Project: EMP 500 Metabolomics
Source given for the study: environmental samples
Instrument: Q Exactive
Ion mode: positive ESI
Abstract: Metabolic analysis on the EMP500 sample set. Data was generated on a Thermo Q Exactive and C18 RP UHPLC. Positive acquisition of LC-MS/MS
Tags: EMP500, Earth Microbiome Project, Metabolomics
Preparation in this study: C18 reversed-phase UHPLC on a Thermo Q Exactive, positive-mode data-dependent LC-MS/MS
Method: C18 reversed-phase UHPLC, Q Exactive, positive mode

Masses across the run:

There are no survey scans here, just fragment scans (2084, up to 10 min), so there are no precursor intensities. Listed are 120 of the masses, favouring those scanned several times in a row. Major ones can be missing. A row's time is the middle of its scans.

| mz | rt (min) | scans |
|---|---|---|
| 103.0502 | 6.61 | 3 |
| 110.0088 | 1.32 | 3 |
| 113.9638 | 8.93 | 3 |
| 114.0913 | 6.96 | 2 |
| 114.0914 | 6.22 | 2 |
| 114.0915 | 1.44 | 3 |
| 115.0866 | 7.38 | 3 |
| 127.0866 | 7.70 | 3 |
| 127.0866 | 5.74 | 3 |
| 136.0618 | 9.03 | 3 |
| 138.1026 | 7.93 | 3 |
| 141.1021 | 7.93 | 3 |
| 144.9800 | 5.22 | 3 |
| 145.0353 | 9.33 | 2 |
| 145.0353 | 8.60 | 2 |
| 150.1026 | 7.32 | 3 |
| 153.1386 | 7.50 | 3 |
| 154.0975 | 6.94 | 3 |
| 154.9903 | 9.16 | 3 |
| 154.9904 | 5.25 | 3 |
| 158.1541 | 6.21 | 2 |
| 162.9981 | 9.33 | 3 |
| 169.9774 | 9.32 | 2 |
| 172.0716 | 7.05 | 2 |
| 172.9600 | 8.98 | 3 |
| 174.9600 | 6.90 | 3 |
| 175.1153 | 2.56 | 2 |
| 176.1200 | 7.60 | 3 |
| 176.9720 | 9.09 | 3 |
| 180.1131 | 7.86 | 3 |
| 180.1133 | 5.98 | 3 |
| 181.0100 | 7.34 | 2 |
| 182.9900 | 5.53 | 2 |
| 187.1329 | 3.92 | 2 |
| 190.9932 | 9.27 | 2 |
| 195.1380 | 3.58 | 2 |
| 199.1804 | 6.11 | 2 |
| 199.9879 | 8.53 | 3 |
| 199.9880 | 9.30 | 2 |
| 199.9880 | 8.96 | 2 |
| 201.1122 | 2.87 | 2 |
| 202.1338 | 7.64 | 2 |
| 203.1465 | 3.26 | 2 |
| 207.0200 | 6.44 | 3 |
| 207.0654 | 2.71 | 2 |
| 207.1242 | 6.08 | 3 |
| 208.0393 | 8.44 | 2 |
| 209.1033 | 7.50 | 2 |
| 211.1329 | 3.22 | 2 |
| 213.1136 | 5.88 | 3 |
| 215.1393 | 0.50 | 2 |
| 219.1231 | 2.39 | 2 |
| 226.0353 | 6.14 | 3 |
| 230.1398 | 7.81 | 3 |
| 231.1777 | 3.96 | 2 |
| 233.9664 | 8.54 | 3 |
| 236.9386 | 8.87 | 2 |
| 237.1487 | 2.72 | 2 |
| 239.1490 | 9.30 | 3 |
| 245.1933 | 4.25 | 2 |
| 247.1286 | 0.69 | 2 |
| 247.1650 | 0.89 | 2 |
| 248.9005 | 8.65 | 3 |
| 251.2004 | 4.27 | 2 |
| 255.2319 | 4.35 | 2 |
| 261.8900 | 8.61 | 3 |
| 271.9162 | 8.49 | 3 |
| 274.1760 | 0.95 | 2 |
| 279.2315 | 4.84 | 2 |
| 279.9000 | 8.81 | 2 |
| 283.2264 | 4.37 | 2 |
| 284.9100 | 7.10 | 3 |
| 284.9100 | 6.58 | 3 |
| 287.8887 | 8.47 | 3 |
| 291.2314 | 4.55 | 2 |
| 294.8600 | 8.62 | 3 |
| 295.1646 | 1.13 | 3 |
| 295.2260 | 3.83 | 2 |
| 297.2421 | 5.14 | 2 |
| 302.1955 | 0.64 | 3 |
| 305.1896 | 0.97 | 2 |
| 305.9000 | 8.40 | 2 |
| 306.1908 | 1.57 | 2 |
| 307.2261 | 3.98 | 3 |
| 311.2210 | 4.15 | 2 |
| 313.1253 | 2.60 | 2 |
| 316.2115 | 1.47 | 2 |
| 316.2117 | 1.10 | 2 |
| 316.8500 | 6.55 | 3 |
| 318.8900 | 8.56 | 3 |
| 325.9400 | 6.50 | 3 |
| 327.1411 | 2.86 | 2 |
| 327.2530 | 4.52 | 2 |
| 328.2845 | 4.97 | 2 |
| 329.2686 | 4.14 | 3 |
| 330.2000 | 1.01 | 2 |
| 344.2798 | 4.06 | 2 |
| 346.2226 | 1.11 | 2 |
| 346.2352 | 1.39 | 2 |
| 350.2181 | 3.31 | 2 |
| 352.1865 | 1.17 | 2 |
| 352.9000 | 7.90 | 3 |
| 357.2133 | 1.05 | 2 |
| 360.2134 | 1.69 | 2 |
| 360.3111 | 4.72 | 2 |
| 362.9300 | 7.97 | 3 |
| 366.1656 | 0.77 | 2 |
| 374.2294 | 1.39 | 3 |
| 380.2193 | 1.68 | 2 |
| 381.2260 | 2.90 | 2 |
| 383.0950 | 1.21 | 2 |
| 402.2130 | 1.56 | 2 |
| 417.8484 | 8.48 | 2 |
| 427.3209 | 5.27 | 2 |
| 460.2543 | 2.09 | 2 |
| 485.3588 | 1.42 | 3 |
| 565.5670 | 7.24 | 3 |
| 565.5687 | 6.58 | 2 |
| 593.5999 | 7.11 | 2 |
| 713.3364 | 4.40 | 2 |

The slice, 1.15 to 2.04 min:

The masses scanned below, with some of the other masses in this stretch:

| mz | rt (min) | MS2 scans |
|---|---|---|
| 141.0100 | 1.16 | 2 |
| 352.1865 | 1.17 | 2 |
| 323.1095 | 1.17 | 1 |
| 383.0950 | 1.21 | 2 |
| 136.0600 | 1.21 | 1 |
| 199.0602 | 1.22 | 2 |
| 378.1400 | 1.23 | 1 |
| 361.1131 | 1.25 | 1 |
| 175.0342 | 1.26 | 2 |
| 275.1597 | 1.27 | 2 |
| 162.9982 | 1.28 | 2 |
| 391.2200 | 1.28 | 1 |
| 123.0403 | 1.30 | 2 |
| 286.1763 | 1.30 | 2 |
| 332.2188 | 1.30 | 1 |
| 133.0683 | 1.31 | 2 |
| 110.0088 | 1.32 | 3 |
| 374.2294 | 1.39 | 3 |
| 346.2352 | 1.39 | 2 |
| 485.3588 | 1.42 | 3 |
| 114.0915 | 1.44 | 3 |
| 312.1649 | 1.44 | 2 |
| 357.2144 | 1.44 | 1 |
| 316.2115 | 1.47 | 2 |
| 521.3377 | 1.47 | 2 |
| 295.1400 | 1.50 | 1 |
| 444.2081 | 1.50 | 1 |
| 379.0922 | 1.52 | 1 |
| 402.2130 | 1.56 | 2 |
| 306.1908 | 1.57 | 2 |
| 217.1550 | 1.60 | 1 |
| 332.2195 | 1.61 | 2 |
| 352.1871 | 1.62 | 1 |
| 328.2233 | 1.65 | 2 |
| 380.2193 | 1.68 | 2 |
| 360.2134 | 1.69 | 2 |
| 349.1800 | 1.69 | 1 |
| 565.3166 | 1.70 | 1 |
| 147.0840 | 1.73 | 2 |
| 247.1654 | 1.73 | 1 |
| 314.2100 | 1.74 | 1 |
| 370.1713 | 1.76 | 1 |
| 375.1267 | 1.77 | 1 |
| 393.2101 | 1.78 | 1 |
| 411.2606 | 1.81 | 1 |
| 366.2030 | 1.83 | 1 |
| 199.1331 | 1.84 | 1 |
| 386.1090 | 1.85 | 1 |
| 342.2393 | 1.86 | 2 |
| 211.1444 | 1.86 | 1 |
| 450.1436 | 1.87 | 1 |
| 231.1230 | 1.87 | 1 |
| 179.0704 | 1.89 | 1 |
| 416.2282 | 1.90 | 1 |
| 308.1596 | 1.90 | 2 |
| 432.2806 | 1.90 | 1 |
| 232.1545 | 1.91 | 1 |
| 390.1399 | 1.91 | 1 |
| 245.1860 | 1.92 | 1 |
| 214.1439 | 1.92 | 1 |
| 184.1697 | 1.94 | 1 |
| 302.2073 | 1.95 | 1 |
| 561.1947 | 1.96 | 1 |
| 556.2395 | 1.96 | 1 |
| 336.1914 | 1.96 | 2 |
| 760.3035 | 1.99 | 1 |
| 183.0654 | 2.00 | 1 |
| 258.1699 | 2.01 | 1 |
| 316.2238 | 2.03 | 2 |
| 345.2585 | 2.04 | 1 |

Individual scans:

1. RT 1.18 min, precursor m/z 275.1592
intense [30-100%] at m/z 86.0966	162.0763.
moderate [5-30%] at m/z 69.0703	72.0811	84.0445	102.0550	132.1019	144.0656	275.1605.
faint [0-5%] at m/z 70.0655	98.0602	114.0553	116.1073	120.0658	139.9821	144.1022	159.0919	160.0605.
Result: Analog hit: Leu-Glu | CC(C)CC(N)C(=O)NC(CCC(=O)O)C(=O)O | [M+H]+ | delta +14.0157 | +CH2. So [M+H]+ of C12H22N2O5. Probably one more CH2 (methylated form or homolog); the site is not known. Treat the relationship as a lead only.
Peaks: 275.1605: C12H23N2O5+ (precursor) | 162.0763: C6H12NO4+ | 144.1022: C7H14NO2+ | 144.0656: C6H10NO3+ | 132.1019: C6H14NO2+ | 102.0550: C4H8NO2+ | 98.0602: C5H8NO+ | 86.0966: C5H12N+ | 84.0445: C4H6NO+ | 72.0811: C4H10N+ | 70.0655: C4H8N+ | 69.0703: C5H9+

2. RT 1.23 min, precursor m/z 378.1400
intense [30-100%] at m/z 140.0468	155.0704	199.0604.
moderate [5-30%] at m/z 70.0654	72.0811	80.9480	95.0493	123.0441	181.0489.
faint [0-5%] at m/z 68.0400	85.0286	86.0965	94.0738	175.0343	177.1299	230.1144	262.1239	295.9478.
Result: [M+NH4]+ of C15H20O10: Glucosyringic acid, COc1cc(C(=O)O)cc(OC)c1OC1OC(CO)C(O)C(O)C1O, or an isomer much like it. Confidence 0.91. Likely class: Tannins.
Possible structures for C15H20O10 [M+NH4]+ (probability): Glucosyringic acid, COc1cc(C(=O)O)cc(OC)c1OC1OC(CO)C(O)C(O)C1O (0.39) | Benzoic acid + 1O, 2MeO, O-Hex, COc1cc(C(=O)OC2OC(CO)C(O)C(O)C2O)cc(OC)c1O (0.12) | other (0.49)
Peaks: 199.0604: C9H11O5+ | 181.0489: C9H9O4+ | 155.0704: C8H11O3+ | 140.0468: C7H8O3+• | 123.0441: C7H7O2+ | 95.0493: C6H7O+

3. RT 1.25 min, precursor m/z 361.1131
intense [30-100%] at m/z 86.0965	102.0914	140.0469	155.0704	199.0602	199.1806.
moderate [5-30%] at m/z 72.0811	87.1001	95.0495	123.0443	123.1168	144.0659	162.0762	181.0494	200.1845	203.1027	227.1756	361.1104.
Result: Comes out with scan 2, and the two masses fit one molecule, C15H20O10, as [M+NH4]+ there and [M+H]+ here. From this scan alone: Mass differences fit C6H10O5 to 199.0602, C6H12O6 to 181.0494. By mass alone: 144.0659 C6H10NO3+, 123.1168 C9H15+, 86.0965 C5H12N+, 72.0811 C4H10N+. Commonly read as 86.0965 (leucine or isoleucine immonium), though other structures fit.

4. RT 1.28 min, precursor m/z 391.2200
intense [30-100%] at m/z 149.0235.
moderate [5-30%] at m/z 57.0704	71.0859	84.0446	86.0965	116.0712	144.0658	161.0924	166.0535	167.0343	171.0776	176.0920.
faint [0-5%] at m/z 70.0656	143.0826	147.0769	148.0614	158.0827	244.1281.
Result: Tentative composition C19H32N2NaO5+. Confidence 0.86.
Possible structures for C19H32N2O5 [M+Na]+ (probability): O=C(O)CCCCCCC1C(=O)NC(=O)N1CCC(O)C1CCCCC1 (0.26) | other (0.74)
Peaks: 176.0920: C7H14NO4+ | 167.0343: C8H7O4+ | 166.0535: C11H6N2+• | 161.0924: C6H13N2O3+ | 149.0235: C8H5O3+ | 144.0658: C6H10NO3+ | 116.0712: C5H10NO2+ | 86.0965: C5H12N+ | 84.0446: C4H6NO+ | 71.0859: C5H11+ | 57.0704: C4H9+

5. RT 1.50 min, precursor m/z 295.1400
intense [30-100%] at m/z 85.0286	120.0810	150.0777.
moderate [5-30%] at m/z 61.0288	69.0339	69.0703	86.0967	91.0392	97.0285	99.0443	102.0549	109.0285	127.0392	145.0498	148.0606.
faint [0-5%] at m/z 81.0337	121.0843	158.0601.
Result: By mass alone: 120.0810 C8H10N+, 102.0549 C4H8NO2+, 91.0392 C3H7O3+, 86.0967 C5H12N+, 85.0286 C4H5O2+, 69.0703 C5H9+, 61.0288 C2H5O2+. Commonly read as 120.0810 (phenylalanine immonium), though other structures fit.

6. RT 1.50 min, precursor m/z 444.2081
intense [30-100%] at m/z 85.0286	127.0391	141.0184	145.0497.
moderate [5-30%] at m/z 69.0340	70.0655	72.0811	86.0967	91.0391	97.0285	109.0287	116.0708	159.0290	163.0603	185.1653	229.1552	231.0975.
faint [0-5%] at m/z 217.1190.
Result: Ion formula C17H34NO12+; adduct and structure open. Confidence 1.00. Likely class: Fatty Acyls.
Peaks: 163.0603: C6H11O5+ | 159.0290: C6H7O5+ | 145.0497: C6H9O4+ | 141.0184: C6H5O4+ | 127.0391: C6H7O3+ | 109.0287: C6H5O2+ | 97.0285: C5H5O2+ | 91.0391: C3H7O3+ | 85.0286: C4H5O2+ | 69.0340: C4H5O+

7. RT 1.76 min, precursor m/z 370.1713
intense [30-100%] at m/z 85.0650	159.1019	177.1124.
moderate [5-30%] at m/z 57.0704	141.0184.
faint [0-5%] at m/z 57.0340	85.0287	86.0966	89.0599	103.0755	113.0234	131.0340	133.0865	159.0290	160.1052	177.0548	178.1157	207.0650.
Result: Likely formula C14H24O10 ([M+NH4]+, ion C14H28NO10+). Confidence 0.99.
Peaks: 177.1124: C8H17O4+ | 159.1019: C8H15O3+ | 141.0184: C6H5O4+ | 85.0650: C5H9O+ | 57.0704: C4H9+

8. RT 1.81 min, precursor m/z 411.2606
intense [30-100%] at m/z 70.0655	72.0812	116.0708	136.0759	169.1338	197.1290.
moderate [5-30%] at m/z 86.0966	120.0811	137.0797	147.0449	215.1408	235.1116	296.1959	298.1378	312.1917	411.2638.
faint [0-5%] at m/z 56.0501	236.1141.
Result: Likely formula C20H34N4O5 ([M+H]+, ion C20H35N4O5+). Confidence 0.96. Likely class: Polypeptides.
Possible structures for C20H34N4O5 [M+H]+ (probability): CC(C)C(N)C(=O)N1CCCC1C(=O)NC(C(=O)N1CCCC1C(=O)O)C(C)C (in silico) (0.21) | Pro-Val-Val-Pro, CC(C)C(NC(=O)C1CCCN1)C(=O)NC(C(=O)N1CCCC1C(=O)O)C(C)C (0.04) | other (0.75)
Peaks: 411.2638: C20H35N4O5+ (precursor) | 312.1917: C15H26N3O4+ (loss of C5H9NO) | 296.1959: C15H26N3O3+ | 235.1116: C17H15O+ | 215.1408: C13H17N3+• | 197.1290: C10H17N2O2+ | 169.1338: C9H17N2O+ | 147.0449: C9H7O2+ | 136.0759: C8H10NO+ | 120.0811: C8H10N+ | 116.0708: C5H10NO2+ | 86.0966: C5H12N+ | 72.0812: C4H10N+ | 70.0655: C4H8N+ | 56.0501: C3H6N+

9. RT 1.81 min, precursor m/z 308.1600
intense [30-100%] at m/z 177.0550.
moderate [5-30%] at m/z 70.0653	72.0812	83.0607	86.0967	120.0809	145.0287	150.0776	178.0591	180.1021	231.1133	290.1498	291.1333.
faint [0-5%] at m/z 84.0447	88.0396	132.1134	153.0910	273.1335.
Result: Tentatively COc1cc(C=CC(=O)NCCCCNC(N)=O)ccc1O (C15H21N3O4, [M+H]+). Confidence 0.65. Likely class: Cinnamic acids and derivatives.
Possible structures for C15H21N3O4 [M+H]+ (probability): COc1cc(C=CC(=O)NCCCCNC(N)=O)ccc1O (0.65) | COc1cc(C=CC(=O)N(CCCCO)C(=N)N)ccc1O (in silico) (0.03) | other (0.32)
Peaks: 291.1333: C15H19N2O4+ (loss of NH3) | 290.1498: C15H20N3O3+ (loss of H2O) | 231.1133: C13H15N2O2+ (loss of C2H7NO2) | 180.1021: C10H14NO2+ | 177.0550: C10H9O3+ | 153.0910: C9H13O2+ | 145.0287: C9H5O2+ | 120.0809: C8H10N+ | 86.0967: C5H12N+ | 84.0447: C4H6NO+ | 83.0607: C4H7N2+ | 72.0812: C4H10N+ | 70.0653: C4H8N+

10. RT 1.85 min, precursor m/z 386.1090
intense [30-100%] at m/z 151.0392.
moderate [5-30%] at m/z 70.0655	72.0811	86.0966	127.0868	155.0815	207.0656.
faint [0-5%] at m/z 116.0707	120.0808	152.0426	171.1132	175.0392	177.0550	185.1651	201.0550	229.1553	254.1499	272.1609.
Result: Tentative composition C16H20NO10+. This ion alone may not settle the call. Confidence 0.75.
Peaks: 207.0656: C11H11O4+ | 151.0392: C8H7O3+

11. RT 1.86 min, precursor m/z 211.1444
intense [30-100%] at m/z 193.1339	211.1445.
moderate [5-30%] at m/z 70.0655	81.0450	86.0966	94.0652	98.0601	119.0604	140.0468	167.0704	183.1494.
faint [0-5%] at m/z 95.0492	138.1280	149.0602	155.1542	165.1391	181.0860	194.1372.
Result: Ion formula C11H19N2O2+; adduct and structure open. Confidence 1.00.
Peaks: 211.1445: C11H19N2O2+ (precursor) | 193.1339: C11H17N2O+ (loss of H2O) | 183.1494: C10H19N2O+ (loss of CO) | 165.1391: C10H17N2+ (loss of CH2O2) | 155.1542: C9H19N2+ (loss of C2O2) | 138.1280: C9H16N+ (loss of C2H3NO2) | 98.0601: C5H8NO+ | 95.0492: C6H7O+ | 94.0652: C6H8N+ | 86.0966: C5H12N+ | 81.0450: C4H5N2+ | 70.0655: C4H8N+

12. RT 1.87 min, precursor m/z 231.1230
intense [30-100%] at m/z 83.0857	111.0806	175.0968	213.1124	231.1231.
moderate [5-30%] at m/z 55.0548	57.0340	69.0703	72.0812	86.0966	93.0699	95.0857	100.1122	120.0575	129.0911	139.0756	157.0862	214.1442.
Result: Ion formula C11H19O5+; adduct and structure open. Confidence 0.99.
Possible structures for C11H18O5 [M+H]+ (probability): 8-(oxiran-2-ylmethoxy)-8-oxooctanoic acid, O=C(O)CCCCCCC(=O)OCC1CO1 (0.24) | O=C1CCCCCCC(=O)OC(CO)CO1 (in silico) (0.03) | other (0.73)
Peaks: 231.1231: C11H19O5+ (precursor) | 213.1124: C11H17O4+ (loss of H2O) | 175.0968: C8H15O4+ (loss of C3H4O) | 157.0862: C8H13O3+ (loss of C3H6O2) | 139.0756: C8H11O2+ (loss of C3H8O3) | 129.0911: C7H13O2+ | 111.0806: C7H11O+ | 95.0857: C7H11+ | 93.0699: C7H9+ | 83.0857: C6H11+ | 69.0703: C5H9+ | 57.0340: C3H5O+ | 55.0548: C4H7+

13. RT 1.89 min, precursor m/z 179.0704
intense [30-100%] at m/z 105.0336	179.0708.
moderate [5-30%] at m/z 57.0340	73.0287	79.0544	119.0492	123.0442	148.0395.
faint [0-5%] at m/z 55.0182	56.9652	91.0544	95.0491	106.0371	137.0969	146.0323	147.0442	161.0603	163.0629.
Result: Ion formula C10H11O3+; adduct and structure open. Confidence 1.00.
Peaks: 179.0708: C10H11O3+ (precursor) | 147.0442: C9H7O2+ (loss of CH4O) | 123.0442: C7H7O2+ (loss of C3H4O) | 119.0492: C8H7O+ (loss of C2H4O2) | 105.0336: C7H5O+ (loss of C3H6O2) | 95.0491: C6H7O+ (loss of C4H4O2) | 79.0544: C6H7+ | 73.0287: C3H5O2+ | 57.0340: C3H5O+

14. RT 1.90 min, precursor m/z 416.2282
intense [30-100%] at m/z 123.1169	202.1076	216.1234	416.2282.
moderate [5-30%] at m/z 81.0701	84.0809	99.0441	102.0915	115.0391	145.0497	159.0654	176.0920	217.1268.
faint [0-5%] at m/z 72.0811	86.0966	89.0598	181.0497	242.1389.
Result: Likely formula C20H33NO8 ([M+H]+, ion C20H34NO8+). Confidence 0.96.
Peaks: 416.2282: C20H34NO8+ (precursor) | 242.1389: C12H20NO4+ | 216.1234: C10H18NO4+ | 202.1076: C9H16NO4+ | 176.0920: C7H14NO4+ | 159.0654: C7H11O4+ | 145.0497: C6H9O4+ | 123.1169: C9H15+ | 115.0391: C5H7O3+ | 102.0915: C5H12NO+ | 99.0441: C5H7O2+ | 86.0966: C5H12N+ | 84.0809: C5H10N+ | 81.0701: C6H9+

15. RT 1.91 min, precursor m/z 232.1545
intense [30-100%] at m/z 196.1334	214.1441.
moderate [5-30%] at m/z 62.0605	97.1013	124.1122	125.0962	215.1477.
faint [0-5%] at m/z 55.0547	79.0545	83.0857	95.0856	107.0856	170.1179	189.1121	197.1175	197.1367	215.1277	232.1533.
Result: Ion formula C11H22NO4+; adduct and structure open. Confidence 1.00. Likely class: Hydroxy acids and derivatives.
Peaks: 232.1533: C11H22NO4+ (precursor) | 214.1441: C11H20NO3+ (loss of H2O) | 196.1334: C11H18NO2+ (loss of 2 H2O) | 125.0962: C8H13O+ | 124.1122: C8H14N+ | 97.1013: C7H13+ | 95.0856: C7H11+ | 62.0605: C2H8NO+

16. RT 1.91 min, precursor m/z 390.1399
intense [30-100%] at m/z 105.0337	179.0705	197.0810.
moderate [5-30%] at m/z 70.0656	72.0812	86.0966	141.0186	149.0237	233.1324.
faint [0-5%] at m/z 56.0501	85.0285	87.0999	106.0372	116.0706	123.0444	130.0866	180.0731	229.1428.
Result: Ion formula C16H24NO10+; adduct and structure open. Confidence 1.00. Likely class: Organooxygen compounds.
Peaks: 197.0810: C10H13O4+ | 179.0705: C10H11O3+ | 149.0237: C8H5O3+ | 141.0186: C6H5O4+ | 105.0337: C7H5O+

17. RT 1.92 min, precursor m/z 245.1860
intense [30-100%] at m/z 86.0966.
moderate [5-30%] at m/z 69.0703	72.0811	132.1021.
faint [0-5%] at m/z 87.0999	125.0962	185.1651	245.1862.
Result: [M+H]+ of H-Leu-Ile-OH (C12H24N2O3); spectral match. C(C)(C)CC(N)C(=O)NC(C(=O)O)C(C)CC A positional isomer or stereoisomer could give the same spectrum. Compound class: Carboxylic acids and derivatives.
Peaks: 245.1862: C12H25N2O3+ (precursor) | 185.1651: C10H21N2O+ (loss of C2H4O2) | 132.1021: C6H14NO2+ | 86.0966: C5H12N+ | 72.0811: C4H10N+ | 69.0703: C5H9+

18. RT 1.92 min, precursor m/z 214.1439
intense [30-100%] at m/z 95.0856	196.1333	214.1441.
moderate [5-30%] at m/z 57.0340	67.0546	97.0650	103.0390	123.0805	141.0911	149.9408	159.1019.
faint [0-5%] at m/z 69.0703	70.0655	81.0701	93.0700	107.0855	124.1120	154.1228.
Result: Ion formula C11H20NO3+; adduct and structure open. Confidence 1.00.
Peaks: 214.1441: C11H20NO3+ (precursor) | 196.1333: C11H18NO2+ (loss of H2O) | 159.1019: C8H15O3+ (loss of C3H5N) | 141.0911: C8H13O2+ (loss of C3H7NO) | 123.0805: C8H11O+ (loss of C3H9NO2) | 103.0390: C4H7O3+ | 97.0650: C6H9O+ | 95.0856: C7H11+ | 81.0701: C6H9+ | 69.0703: C5H9+ | 67.0546: C5H7+ | 57.0340: C3H5O+

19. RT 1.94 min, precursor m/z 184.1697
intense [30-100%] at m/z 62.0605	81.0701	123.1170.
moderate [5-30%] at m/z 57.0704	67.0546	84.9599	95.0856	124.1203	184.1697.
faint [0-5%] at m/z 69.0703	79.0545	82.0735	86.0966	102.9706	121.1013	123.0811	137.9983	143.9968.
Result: Ion formula C11H22NO+; adduct and structure open. Confidence 0.99.
Peaks: 184.1697: C11H22NO+ (precursor) | 123.1170: C9H15+ (loss of C2H7NO) | 95.0856: C7H11+ (loss of C4H11NO) | 86.0966: C5H12N+ (loss of C6H10O) | 81.0701: C6H9+ | 67.0546: C5H7+ | 62.0605: C2H8NO+ | 57.0704: C4H9+

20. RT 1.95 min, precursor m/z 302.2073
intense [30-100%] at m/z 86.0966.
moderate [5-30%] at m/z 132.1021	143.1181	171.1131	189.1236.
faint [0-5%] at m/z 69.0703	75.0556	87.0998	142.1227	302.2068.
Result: Likely formula C14H27N3O4 ([M+H]+, ion C14H28N3O4+). Confidence 0.98.
Possible structures for C14H27N3O4 [M+H]+ (probability): Gly-Ile-Ile, CCC(C)C(NC(=O)C(NC(=O)CN)C(C)CC)C(=O)O (0.17) | Gly-Leu-Ile, CCC(C)C(NC(=O)C(CC(C)C)NC(=O)CN)C(=O)O (0.05) | Gly-Ile-Leu, CCC(C)C(NC(=O)CN)C(=O)NC(CC(C)C)C(=O)O (0.04) | other (0.74)
Peaks: 302.2068: C14H28N3O4+ (precursor) | 189.1236: C8H17N2O3+ | 171.1131: C8H15N2O2+ | 143.1181: C7H15N2O+ | 132.1021: C6H14NO2+ | 86.0966: C5H12N+

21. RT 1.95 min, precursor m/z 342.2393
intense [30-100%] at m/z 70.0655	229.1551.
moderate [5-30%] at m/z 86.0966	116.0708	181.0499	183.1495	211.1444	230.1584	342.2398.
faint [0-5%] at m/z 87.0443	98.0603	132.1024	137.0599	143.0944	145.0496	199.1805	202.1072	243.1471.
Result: diprotin A, C17H31N3O4, [M+H]+, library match (level 2). SMILES CCC(C)C(N)C(=O)N1CCCC1C(=O)NC(C(=O)O)C(C)CC A positional isomer or stereoisomer could give the same spectrum. Compound class: Carboxylic acids and derivatives.
Peaks: 342.2398: C17H32N3O4+ (precursor) | 229.1551: C11H21N2O3+ | 211.1444: C11H19N2O2+ | 183.1495: C10H19N2O+ | 132.1024: C6H14NO2+ | 116.0708: C5H10NO2+ | 98.0603: C5H8NO+ | 86.0966: C5H12N+ | 70.0655: C4H8N+

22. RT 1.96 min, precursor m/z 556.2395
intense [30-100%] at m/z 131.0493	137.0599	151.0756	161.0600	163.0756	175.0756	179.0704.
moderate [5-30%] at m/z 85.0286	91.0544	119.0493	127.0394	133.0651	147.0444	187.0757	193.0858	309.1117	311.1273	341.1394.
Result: Ion formula C26H38NO12+; adduct and structure open. Confidence 1.00.
Peaks: 193.0858: C11H13O3+ | 187.0757: C12H11O2+ | 179.0704: C10H11O3+ | 175.0756: C11H11O2+ | 163.0756: C10H11O2+ | 161.0600: C10H9O2+ | 151.0756: C9H11O2+ | 147.0444: C9H7O2+ | 137.0599: C8H9O2+ | 133.0651: C9H9O+ | 131.0493: C9H7O+ | 127.0394: C6H7O3+ | 119.0493: C8H7O+ | 91.0544: C7H7+ | 85.0286: C4H5O2+

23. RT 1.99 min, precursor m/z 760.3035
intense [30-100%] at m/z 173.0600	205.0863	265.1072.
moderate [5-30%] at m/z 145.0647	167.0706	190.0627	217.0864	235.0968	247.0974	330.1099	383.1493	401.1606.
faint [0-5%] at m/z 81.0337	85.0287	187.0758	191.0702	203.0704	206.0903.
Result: Neutral formula C34H46O18 ([M+NH4]+); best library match Eleutheroside E, SMILES COc1cc(C2OCC3C(c4cc(OC)c(OC5OC(CO)C(O)C(O)C5O)c(OC)c4)OCC23)cc(OC)c1OC1OC(CO)C(O)C(O)C1O. No standard was run, so an isomer is possible. Belongs to Lignans, neolignans and related compounds > Lignan glycosides.
Peaks: 401.1606: C22H25O7+ | 383.1493: C22H23O6+ | 265.1072: C14H17O5+ | 247.0974: C14H15O4+ | 235.0968: C13H15O4+ | 217.0864: C13H13O3+ | 205.0863: C12H13O3+ | 203.0704: C12H11O3+ | 190.0627: C11H10O3+• | 173.0600: C11H9O2+ | 167.0706: C9H11O3+

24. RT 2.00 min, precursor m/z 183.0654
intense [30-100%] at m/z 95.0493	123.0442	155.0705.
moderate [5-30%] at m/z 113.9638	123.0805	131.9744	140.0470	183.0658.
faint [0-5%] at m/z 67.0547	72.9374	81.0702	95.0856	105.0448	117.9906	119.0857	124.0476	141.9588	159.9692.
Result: Syringaldehyde, C9H10O4, [M+H]+, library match (level 2). SMILES COc1cc(C=O)cc(OC)c1O. Compound class: Phenols.
Peaks: 183.0658: C9H11O4+ (precursor) | 155.0705: C8H11O3+ (loss of CO) | 140.0470: C7H8O3+• | 123.0442: C7H7O2+ (loss of C2H4O2) | 95.0493: C6H7O+ (loss of C3H4O3) | 67.0547: C5H7+

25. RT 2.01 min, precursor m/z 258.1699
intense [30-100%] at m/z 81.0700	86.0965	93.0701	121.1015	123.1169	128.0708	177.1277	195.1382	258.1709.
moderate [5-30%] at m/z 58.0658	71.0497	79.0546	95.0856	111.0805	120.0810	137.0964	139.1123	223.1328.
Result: Ion formula C13H24NO4+; adduct and structure open. Confidence 0.96.
Peaks: 258.1709: C13H24NO4+ (precursor) | 223.1328: C13H19O3+ (loss of H2O + NH3) | 195.1382: C12H19O2+ (loss of CH5NO2) | 177.1277: C12H17O+ | 139.1123: C9H15O+ | 137.0964: C9H13O+ | 128.0708: C6H10NO2+ | 123.1169: C9H15+ | 121.1015: C9H13+ | 120.0810: C8H10N+ | 111.0805: C7H11O+ | 95.0856: C7H11+ | 93.0701: C7H9+ | 86.0965: C5H12N+ | 81.0700: C6H9+ | 79.0546: C6H7+ | 71.0497: C4H7O+ | 58.0658: C3H8N+

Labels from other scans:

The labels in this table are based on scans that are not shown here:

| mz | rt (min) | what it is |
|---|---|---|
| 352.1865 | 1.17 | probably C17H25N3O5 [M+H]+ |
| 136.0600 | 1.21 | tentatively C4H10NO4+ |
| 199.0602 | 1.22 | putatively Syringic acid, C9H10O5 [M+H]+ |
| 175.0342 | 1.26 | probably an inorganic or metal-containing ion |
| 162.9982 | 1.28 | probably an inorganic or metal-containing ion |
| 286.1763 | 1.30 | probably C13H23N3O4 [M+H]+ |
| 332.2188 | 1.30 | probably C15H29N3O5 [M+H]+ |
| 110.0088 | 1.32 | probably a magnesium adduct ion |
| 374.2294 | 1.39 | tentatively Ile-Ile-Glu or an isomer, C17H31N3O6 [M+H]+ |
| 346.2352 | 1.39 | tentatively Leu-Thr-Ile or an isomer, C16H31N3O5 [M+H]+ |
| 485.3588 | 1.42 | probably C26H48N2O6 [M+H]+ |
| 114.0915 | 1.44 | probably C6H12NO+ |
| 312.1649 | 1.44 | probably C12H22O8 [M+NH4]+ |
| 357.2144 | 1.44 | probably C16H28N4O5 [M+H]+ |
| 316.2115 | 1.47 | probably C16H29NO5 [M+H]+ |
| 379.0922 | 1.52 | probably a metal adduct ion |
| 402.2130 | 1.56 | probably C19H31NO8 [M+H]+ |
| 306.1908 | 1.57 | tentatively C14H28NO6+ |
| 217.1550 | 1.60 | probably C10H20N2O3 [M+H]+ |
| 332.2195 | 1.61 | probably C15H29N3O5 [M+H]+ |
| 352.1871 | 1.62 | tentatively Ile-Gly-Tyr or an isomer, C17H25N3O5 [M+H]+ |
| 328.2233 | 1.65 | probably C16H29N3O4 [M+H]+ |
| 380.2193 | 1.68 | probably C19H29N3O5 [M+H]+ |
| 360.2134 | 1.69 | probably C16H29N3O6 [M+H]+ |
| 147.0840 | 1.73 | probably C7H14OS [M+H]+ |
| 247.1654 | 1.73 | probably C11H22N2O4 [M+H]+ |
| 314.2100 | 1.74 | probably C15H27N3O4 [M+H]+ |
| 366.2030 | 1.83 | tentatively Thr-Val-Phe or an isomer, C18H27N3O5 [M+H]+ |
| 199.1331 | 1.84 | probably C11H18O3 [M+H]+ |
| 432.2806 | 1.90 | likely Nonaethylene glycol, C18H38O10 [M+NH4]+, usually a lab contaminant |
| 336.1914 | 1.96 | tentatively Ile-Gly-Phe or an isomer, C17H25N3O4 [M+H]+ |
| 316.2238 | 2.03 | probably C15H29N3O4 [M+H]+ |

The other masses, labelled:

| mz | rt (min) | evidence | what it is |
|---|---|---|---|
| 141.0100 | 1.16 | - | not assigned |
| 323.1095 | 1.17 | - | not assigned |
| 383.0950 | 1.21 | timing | probably [M+Na]+ of the molecule that gives 378.1400 (Glucosyringic acid or an isomer) |
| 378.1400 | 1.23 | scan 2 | Glucosyringic acid or an isomer, C15H20O10 [M+NH4]+ |
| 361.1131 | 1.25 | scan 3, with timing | probably [M+H]+ of the molecule that gives 378.1400 (Glucosyringic acid or an isomer) |
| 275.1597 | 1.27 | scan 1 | probably C12H22N2O5 [M+H]+ |
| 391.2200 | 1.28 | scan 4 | tentatively C19H32N2NaO5+ |
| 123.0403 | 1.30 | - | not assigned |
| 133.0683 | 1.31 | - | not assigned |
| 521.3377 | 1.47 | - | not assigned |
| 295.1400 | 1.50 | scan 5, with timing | probably [M+H]+ of the molecule that gives 312.1649 (C12H22O8) |
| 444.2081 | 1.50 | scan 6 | C17H34NO12+ |
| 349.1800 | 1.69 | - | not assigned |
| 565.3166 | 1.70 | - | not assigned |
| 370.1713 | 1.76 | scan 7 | probably C14H24O10 [M+NH4]+ |
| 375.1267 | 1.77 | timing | probably [M+Na]+ of the molecule that gives 370.1713 (C14H24O10) |
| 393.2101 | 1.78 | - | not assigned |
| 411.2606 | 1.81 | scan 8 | probably C20H34N4O5 [M+H]+ |
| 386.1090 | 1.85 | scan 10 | tentatively C16H20NO10+ |
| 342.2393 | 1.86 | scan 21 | putatively diprotin A or an isomer, C17H31N3O4 [M+H]+ |
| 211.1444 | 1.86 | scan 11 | C11H19N2O2+ |
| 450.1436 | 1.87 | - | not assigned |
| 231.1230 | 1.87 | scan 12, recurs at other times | C11H19O5+ (perhaps background, or a peak's tail) |
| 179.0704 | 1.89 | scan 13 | C10H11O3+ |
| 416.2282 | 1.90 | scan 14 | probably C20H33NO8 [M+H]+ |
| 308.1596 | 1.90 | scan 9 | tentatively COc1cc(C=CC(=O)NCCCCNC(N)=O)ccc1O, C15H21N3O4 [M+H]+ |
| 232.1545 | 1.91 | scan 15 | C11H22NO4+ |
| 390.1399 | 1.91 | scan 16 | C16H24NO10+ |
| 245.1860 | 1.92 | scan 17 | putatively H-Leu-Ile-OH or an isomer, C12H24N2O3 [M+H]+ |
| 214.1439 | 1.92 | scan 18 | C11H20NO3+ |
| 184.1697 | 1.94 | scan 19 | C11H22NO+ |
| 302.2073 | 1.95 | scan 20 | probably C14H27N3O4 [M+H]+ |
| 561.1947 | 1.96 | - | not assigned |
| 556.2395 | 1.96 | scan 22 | C26H38NO12+ |
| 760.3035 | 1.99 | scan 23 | putatively Eleutheroside E or an isomer, C34H46O18 [M+NH4]+ |
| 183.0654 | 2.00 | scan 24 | putatively Syringaldehyde, C9H10O4 [M+H]+ |
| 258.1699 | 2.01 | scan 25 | C13H24NO4+ |
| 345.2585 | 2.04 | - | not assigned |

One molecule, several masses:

- At 1.23 min, 3 masses probably come from one molecule, Glucosyringic acid or an isomer (C15H20O10): 378.1400 [M+NH4]+, 361.1131 [M+H]+ and 383.0950 [M+Na]+.
- At 1.44 min, 2 masses probably come from one molecule, C12H22O8: 312.1649 [M+NH4]+ and 295.1400 [M+H]+.
- At 1.76 min, 2 masses probably come from one molecule, C14H24O10: 370.1713 [M+NH4]+ and 375.1267 [M+Na]+.